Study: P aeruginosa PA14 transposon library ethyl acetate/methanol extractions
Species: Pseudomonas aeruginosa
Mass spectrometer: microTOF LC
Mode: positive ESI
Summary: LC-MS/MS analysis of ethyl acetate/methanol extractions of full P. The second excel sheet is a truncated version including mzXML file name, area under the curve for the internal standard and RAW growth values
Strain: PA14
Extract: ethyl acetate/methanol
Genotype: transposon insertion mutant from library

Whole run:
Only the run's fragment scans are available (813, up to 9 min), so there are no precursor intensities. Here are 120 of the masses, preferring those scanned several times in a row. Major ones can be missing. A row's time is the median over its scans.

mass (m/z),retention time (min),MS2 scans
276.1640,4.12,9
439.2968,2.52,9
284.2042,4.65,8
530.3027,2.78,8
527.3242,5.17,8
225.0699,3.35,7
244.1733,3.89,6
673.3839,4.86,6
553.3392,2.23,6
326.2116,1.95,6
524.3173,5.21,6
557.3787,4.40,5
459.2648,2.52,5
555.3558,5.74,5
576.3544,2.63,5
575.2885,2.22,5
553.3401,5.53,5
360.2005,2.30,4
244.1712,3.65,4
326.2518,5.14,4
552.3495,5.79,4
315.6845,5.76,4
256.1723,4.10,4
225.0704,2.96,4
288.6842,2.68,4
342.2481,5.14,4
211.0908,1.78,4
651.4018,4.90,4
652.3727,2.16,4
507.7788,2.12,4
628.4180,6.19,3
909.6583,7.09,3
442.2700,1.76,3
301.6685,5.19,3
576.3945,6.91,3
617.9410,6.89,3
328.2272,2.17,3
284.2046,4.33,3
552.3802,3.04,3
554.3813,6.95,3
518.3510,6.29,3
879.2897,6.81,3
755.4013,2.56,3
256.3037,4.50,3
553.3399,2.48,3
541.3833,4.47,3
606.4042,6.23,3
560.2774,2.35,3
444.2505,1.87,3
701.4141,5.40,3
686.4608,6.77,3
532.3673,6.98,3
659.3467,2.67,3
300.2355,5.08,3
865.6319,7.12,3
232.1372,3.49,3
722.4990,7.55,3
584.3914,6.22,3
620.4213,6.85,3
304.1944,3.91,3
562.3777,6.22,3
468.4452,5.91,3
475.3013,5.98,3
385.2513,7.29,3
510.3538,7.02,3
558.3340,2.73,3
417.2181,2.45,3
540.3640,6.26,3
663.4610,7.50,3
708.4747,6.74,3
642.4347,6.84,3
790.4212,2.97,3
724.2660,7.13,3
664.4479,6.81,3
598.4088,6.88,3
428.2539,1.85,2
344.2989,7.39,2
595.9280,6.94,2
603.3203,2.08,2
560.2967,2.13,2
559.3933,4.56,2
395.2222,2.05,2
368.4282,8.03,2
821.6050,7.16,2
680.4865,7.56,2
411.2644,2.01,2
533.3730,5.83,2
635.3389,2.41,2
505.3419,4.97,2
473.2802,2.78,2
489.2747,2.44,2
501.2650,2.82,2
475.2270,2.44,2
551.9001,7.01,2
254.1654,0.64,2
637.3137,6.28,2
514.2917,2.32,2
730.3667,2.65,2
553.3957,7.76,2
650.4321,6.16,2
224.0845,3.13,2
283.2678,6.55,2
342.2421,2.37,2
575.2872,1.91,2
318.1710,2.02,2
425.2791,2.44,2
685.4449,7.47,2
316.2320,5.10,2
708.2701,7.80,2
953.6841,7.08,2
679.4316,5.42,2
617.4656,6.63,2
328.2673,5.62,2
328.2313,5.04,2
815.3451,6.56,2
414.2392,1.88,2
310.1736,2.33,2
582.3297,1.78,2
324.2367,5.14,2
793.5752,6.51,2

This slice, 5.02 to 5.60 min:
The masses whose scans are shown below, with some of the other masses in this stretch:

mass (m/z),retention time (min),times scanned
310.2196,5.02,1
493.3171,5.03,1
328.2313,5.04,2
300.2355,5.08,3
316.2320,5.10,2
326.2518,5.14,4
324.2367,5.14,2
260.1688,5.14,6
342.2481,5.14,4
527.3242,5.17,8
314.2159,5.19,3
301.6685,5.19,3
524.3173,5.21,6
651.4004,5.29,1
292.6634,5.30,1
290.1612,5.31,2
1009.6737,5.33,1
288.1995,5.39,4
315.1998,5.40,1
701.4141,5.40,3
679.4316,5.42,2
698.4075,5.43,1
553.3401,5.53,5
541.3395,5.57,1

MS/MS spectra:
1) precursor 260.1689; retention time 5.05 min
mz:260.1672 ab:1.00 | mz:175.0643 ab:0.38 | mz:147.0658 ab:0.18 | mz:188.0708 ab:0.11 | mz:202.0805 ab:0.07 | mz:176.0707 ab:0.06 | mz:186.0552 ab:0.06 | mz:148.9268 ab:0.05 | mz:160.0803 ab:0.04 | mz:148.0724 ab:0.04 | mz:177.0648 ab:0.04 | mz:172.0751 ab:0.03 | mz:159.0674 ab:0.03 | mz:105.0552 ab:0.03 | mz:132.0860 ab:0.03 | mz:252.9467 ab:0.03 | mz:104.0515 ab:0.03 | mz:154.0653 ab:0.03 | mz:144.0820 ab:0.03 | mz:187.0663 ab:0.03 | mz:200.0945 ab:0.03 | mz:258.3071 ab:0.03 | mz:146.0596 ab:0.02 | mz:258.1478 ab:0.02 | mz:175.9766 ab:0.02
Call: Tentatively 2-heptyl-3-hydroxy-4(1H)-Quinolone, CCCCCCCc1nc2ccccc2c(O)c1O (C16H21NO2, [M+H]+).
Peaks: 144.0820 C10H10N+ loss of C6H12O2; 146.0596 C9H8NO+ loss of C7H14O; 172.0751 C11H10NO+ loss of C5H12O; 176.0707 C10H10NO2+ loss of C6H12; 188.0708 C11H10NO2+ loss of C5H12; 260.1672 C16H22NO2+ (precursor)
Candidates for C16H21NO2 [M+H]+, with the chance of each: 66% 2-heptyl-3-hydroxy-4(1H)-Quinolone, CCCCCCCc1nc2ccccc2c(O)c1O; 34% something else

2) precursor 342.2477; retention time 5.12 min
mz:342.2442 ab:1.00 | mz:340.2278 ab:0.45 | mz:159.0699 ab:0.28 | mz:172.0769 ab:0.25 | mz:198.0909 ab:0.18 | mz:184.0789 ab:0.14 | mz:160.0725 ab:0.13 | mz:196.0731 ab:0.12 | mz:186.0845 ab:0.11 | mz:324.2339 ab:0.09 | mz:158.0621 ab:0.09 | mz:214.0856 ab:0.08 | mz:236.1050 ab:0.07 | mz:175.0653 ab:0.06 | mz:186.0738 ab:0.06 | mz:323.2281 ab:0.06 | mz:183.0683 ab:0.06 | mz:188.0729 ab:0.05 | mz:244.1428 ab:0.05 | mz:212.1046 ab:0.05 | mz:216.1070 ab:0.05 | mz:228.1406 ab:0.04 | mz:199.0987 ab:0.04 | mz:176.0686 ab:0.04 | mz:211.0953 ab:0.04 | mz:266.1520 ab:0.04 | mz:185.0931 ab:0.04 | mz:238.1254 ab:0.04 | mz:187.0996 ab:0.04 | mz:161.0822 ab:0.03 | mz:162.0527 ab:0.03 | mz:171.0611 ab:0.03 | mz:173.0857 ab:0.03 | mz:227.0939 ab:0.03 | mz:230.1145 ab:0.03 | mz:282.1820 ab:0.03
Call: Ion formula probably C22H32NO2+.

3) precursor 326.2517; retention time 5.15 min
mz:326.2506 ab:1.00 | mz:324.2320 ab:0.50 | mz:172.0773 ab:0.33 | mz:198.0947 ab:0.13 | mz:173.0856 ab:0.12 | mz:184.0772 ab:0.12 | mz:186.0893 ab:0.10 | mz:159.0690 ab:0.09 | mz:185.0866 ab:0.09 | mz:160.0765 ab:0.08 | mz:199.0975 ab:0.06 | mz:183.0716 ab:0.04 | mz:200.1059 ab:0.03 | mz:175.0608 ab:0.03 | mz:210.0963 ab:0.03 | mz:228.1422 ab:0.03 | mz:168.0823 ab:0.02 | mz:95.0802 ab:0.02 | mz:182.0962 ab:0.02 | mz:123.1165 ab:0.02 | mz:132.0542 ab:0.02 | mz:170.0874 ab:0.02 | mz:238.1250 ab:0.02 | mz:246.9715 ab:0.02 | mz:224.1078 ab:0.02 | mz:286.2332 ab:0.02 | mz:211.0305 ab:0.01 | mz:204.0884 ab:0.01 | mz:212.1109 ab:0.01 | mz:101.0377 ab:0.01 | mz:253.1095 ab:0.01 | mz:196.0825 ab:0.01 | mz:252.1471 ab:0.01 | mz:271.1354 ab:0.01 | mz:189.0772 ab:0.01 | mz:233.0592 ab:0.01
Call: Likely formula C22H31NO ([M+H]+, ion C22H32NO+).

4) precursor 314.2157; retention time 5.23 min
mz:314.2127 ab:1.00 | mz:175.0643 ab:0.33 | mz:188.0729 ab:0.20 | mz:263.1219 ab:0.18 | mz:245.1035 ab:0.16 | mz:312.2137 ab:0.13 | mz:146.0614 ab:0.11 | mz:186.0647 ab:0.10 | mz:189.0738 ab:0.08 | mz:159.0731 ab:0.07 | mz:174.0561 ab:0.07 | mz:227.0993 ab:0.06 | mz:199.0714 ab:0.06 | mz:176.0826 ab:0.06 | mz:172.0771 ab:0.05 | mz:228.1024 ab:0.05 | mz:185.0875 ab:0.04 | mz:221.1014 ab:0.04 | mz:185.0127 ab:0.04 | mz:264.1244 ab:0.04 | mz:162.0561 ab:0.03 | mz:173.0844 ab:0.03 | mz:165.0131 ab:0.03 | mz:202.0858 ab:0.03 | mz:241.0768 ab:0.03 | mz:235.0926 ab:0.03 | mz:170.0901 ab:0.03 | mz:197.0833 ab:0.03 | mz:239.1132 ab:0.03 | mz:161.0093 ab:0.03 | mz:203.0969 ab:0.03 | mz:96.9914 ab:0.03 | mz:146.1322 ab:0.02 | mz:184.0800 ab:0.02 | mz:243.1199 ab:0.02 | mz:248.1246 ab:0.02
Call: Ion formula probably C20H28NO2+. A better scan would help confirm this.

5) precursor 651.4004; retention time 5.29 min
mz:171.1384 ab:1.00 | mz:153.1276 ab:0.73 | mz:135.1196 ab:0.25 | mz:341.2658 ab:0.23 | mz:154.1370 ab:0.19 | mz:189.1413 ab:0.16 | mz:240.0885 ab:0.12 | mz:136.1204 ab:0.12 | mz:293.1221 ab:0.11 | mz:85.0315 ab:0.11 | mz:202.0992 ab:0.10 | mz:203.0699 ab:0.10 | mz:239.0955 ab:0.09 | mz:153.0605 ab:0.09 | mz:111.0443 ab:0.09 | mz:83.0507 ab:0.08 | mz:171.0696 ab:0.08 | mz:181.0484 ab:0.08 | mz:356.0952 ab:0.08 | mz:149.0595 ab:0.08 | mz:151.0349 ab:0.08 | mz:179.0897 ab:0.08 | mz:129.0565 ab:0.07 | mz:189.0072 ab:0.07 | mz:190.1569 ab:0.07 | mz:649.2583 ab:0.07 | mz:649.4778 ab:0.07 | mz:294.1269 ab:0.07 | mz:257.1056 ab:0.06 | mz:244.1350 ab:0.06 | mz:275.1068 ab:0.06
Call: Likely formula C32H58O13 ([M+H]+, ion C32H59O13+).
Peaks: 83.0507 C5H7O+; 111.0443 C6H7O2+; 149.0595 C9H9O2+; 153.1276 C10H17O+; 171.1384 C10H19O2+; 179.0897 C7H15O5+; 181.0484 C9H9O4+; 203.0699 C12H11O3+; 275.1068 C19H15O2+; 293.1221 C12H21O8+; 341.2658 C20H37O4+
Candidates for C32H58O13 [M+H]+, with the chance of each: 35% CCCCCCCC(CC(=O)O)OC(=O)CC(CCCCCCC)OC1OC(C)C(O)C(OC2OC(C)C(O)C(O)C2O)C1O; 26% Rha-Rha-C10-C10, CCCCCCCC(CC(=O)O)OC(=O)CC(CCCCCCC)OC1OC(C)C(O)C(O)C1OC1OC(C)C(O)C(O)C1O; 39% something else

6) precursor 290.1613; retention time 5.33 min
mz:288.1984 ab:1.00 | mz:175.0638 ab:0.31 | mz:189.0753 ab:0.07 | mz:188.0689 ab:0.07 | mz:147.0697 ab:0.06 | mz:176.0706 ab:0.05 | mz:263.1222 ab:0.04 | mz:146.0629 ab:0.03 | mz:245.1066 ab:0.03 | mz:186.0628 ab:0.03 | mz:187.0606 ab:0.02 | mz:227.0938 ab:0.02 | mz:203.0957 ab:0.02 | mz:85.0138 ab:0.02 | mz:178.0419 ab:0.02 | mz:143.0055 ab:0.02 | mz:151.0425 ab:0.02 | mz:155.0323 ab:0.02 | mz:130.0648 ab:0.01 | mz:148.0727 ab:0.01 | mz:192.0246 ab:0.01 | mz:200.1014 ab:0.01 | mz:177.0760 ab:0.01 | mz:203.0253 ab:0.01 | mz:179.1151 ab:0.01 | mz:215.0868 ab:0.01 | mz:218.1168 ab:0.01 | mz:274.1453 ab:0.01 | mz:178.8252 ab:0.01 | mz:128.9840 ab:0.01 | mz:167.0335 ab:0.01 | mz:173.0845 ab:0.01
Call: Ion formula probably C14H20N5O2+. Some main peaks are unassigned, so the spectrum may be mixed.

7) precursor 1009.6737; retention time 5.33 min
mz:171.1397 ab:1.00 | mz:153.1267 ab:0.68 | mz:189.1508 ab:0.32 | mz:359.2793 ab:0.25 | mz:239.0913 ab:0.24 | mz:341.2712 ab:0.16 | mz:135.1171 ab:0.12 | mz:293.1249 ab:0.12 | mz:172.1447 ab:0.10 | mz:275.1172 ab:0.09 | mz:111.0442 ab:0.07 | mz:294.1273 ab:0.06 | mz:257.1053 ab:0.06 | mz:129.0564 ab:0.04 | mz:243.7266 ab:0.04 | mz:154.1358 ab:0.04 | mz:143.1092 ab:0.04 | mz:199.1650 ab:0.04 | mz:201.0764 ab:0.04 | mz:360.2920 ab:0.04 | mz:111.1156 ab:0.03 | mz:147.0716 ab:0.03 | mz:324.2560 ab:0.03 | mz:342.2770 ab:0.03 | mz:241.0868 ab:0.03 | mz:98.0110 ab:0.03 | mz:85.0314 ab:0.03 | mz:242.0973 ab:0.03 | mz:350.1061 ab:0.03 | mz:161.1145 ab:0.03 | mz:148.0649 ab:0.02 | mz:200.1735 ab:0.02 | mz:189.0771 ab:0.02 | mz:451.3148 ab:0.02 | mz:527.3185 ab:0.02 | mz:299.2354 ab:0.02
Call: Tentatively Rha-C10-C10, CCCCCCCC(CC(=O)O)OC(=O)CC(CCCCCCC)OC1OC(C)C(O)C(O)C1O or a related isomer (C26H48O9, [2M+H]+). Class: Fatty Acyls. Another ion of the same compound would help confirm this.
Peaks: 111.0442 C6H7O2+; 129.0564 C6H9O3+; 135.1171 C10H15+; 153.1267 C10H17O+; 171.1397 C10H19O2+; 239.0913 C12H15O5+; 293.1249 C12H21O8+; 341.2712 C20H37O4+; 359.2793 C20H39O5+

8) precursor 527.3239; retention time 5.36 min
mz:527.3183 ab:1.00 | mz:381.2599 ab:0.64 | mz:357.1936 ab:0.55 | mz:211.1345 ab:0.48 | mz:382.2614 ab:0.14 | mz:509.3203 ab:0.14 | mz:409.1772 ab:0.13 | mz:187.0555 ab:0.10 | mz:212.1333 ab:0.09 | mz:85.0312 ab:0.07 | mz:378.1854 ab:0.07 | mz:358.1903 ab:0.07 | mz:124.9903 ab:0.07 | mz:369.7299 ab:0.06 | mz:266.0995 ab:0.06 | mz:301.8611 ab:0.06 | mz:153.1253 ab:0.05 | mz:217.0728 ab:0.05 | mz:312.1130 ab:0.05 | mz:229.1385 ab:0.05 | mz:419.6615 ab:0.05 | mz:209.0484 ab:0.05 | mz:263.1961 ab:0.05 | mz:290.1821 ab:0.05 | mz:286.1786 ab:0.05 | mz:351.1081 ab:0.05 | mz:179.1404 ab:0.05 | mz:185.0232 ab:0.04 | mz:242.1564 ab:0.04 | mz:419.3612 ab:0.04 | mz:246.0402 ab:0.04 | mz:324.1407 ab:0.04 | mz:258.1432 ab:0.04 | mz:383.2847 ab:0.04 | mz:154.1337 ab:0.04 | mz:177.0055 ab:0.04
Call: Tentatively Rha-C10-C10, CCCCCCCC(CC(=O)O)OC(=O)CC(CCCCCCC)OC1OC(C)C(O)C(O)C1O or a related isomer (C26H48O9, [M+Na]+). Class: Fatty Acyls. A better scan would help confirm this.
Peaks: 153.1253 C8H18NaO+; 179.1404 C10H20NaO+; 211.1345 C12H19O3+; 217.0728 C9H13O6+; 229.1385 C10H22NaO4+; 263.1961 C15H28NaO2+; 357.1936 C18H29O7+; 381.2599 C20H38NaO5+ loss of C6H10O4; 527.3183 C26H48NaO9+ (precursor)

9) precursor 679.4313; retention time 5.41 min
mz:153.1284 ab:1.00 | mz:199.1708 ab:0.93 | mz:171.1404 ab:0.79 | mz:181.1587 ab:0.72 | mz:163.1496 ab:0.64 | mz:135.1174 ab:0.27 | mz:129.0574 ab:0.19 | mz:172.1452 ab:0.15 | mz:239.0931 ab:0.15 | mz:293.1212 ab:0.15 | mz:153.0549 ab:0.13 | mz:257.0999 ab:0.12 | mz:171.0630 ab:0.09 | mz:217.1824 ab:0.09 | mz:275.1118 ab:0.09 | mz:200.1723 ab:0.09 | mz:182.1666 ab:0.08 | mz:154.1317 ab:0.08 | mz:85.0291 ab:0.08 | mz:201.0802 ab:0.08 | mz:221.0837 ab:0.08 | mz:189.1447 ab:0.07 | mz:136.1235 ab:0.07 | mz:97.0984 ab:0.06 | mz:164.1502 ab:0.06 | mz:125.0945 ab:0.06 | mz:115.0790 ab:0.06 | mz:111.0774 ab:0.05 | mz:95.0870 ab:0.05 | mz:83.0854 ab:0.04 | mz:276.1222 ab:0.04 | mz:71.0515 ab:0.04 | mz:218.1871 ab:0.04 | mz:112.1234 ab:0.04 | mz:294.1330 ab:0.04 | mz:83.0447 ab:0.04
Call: Tentatively CCCCCCCCCC(CC(=O)OC(CCCCCCC)CC(=O)O)OC1OC(C)C(O)C(O)C1OC1OC(C)C(O)C(O)C1O or a related isomer (C34H62O13, [M+H]+). Class: Fatty Acyls.
Peaks: 83.0854 C6H11+; 85.0291 C4H5O2+; 95.0870 C7H11+; 125.0945 C8H13O+; 135.1174 C10H15+; 153.0549 C8H9O3+; 153.1284 C10H17O+; 163.1496 C12H19+; 181.1587 C12H21O+; 199.1708 C12H23O2+; 239.0931 C12H15O5+; 257.0999 C12H17O6+; 275.1118 C12H19O7+; 293.1212 C12H21O8+
Candidates for C34H62O13 [M+H]+, with the chance of each: 18% CCCCCCCCCC(CC(=O)OC(CCCCCCC)CC(=O)O)OC1OC(C)C(O)C(O)C1OC1OC(C)C(O)C(O)C1O; 14% CCCCCCCCCC(CC(=O)O)OC(=O)CC(CCCCCCC)OC1OC(C)C(O)C(O)C1OC1OC(C)C(O)C(O)C1O; 68% something else

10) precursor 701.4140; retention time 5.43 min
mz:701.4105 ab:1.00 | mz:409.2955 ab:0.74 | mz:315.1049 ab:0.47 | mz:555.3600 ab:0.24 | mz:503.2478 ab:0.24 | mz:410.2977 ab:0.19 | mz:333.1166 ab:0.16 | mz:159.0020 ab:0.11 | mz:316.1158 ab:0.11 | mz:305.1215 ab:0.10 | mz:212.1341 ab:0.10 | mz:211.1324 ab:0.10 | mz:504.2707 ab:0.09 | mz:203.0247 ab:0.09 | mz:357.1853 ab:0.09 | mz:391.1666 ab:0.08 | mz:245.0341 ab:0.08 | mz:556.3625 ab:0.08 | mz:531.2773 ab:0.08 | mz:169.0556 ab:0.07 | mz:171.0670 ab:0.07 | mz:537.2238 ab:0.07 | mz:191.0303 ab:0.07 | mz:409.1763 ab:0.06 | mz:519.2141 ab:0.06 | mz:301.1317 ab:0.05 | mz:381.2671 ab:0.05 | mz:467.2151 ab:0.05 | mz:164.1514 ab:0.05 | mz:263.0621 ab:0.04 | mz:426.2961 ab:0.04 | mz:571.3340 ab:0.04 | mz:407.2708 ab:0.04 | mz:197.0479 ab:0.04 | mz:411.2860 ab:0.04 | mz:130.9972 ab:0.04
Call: Comes out with scan 9, and together they fit one molecule, C34H62O13, as [M+H]+ there and [M+Na]+ here. Going by this scan only: Tentatively CCCCCCCCCC(CC(=O)O)OC(=O)CC(CCCCCCC)OC1OC(C)C(O)C(O)C1OC1OC(C)C(O)C(O)C1O or a related isomer (C34H62O13, [M+Na]+). Class: Fatty Acyls. A better scan would help confirm this.
Peaks: 130.9972 C4H3O5+; 171.0670 C8H11O4+; 191.0303 C8H8NaO4+; 263.0621 C6H15O11+; 301.1317 C14H21O7+; 381.2671 C22H37O5+; 571.3340 C26H51O13+ loss of C8H11Na; 701.4105 C34H62NaO13+ (precursor)
Candidates for C34H62O13 [M+Na]+, with the chance of each: 34% CCCCCCCCCC(CC(=O)O)OC(=O)CC(CCCCCCC)OC1OC(C)C(O)C(O)C1OC1OC(C)C(O)C(O)C1O; 66% something else

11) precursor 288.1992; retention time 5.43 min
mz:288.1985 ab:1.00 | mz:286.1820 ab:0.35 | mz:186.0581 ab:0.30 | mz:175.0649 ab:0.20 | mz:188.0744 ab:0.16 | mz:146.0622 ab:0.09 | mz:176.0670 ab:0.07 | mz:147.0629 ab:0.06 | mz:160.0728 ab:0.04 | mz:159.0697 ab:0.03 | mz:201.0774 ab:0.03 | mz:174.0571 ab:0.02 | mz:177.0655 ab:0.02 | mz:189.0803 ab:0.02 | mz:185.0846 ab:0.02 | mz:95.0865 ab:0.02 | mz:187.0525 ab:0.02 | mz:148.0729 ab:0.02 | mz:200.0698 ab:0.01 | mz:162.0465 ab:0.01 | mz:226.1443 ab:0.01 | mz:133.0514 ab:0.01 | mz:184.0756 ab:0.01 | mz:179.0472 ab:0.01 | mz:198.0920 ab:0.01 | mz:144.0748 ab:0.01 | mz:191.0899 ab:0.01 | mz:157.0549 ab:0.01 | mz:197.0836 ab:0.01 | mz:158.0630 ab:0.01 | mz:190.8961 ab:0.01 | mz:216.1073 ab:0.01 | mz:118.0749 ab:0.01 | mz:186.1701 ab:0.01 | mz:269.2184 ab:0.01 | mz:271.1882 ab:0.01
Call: Reads as calcium adduct ion (CaC17H30N+).

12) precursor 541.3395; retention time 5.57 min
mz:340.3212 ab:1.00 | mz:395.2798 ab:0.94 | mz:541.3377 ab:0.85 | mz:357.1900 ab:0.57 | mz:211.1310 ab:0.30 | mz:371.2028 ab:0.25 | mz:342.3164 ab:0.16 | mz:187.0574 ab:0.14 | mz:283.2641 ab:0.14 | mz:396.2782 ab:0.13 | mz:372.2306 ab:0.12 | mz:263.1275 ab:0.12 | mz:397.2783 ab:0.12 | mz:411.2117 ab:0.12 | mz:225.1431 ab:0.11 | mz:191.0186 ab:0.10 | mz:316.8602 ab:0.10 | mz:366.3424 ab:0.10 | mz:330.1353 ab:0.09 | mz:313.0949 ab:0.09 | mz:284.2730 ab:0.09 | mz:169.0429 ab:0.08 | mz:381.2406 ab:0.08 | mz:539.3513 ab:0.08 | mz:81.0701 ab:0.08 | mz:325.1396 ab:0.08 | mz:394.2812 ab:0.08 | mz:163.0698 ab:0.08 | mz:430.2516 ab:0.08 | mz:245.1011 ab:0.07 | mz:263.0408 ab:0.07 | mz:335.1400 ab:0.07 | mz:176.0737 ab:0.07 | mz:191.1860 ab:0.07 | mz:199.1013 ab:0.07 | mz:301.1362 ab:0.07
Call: Likely formula C27H50O9 ([M+Na]+, ion C27H50NaO9+). A better scan would help confirm this.
Peaks: 81.0701 C6H9+; 187.0574 C6H12NaO5+; 191.0186 C6H7O7+; 283.2641 C18H35O2+; 541.3377 C27H50NaO9+ (precursor)
Candidates for C27H50O9 [M+Na]+, with the chance of each: 5% CCCCCCCCC(CC(=O)OC(CCCCCCC)CC(=O)O)OC1OC(C)C(O)C(O)C1O; 5% CCCCCCCCC(CC(=O)O)OC(=O)CC(CCCCCCC)OC1OC(C)C(O)C(O)C1O (in silico); 90% something else

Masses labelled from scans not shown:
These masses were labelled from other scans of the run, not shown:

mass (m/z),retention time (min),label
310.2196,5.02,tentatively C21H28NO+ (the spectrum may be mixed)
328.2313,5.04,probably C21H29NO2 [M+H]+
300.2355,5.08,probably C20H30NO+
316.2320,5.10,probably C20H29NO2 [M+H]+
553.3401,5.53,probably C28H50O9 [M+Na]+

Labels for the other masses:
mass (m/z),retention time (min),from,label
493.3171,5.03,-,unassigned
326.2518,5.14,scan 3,probably C22H31NO [M+H]+
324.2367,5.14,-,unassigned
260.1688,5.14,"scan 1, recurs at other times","tentatively 2-heptyl-3-hydroxy-4(1H)-Quinolone, C16H21NO2 [M+H]+ (perhaps background, or a peak's tail)"
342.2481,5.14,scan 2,tentatively C22H32NO2+
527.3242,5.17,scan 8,"tentatively Rha-C10-C10 or an isomer, C26H48O9 [M+Na]+"
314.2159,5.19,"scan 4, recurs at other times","tentatively C20H28NO2+ (perhaps background, or a peak's tail)"
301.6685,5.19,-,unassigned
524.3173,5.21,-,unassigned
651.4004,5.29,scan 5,probably C32H58O13 [M+H]+
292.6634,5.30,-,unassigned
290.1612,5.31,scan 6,tentatively C14H20N5O2+ (the spectrum may be mixed)
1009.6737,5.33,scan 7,"tentatively Rha-C10-C10 or an isomer, C26H48O9 [2M+H]+"
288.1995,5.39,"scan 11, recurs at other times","probably a calcium adduct ion (perhaps background, or a peak's tail)"
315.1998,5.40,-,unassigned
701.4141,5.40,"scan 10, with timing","tentatively CCCCCCCCCC(CC(=O)O)OC(=O)CC(CCCCCCC)OC1OC(C)C(O)C(O)C1OC1OC(C)C(O)C(O)C1O or an isomer, C34H62O13 [M+Na]+, though it may just be [M+Na]+ of the molecule that gives 679.4316 (C34H62O13)"
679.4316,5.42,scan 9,"tentatively CCCCCCCCCC(CC(=O)OC(CCCCCCC)CC(=O)O)OC1OC(C)C(O)C(O)C1OC1OC(C)C(O)C(O)C1O or an isomer, C34H62O13 [M+H]+"
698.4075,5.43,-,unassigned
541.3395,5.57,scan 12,probably C27H50O9 [M+Na]+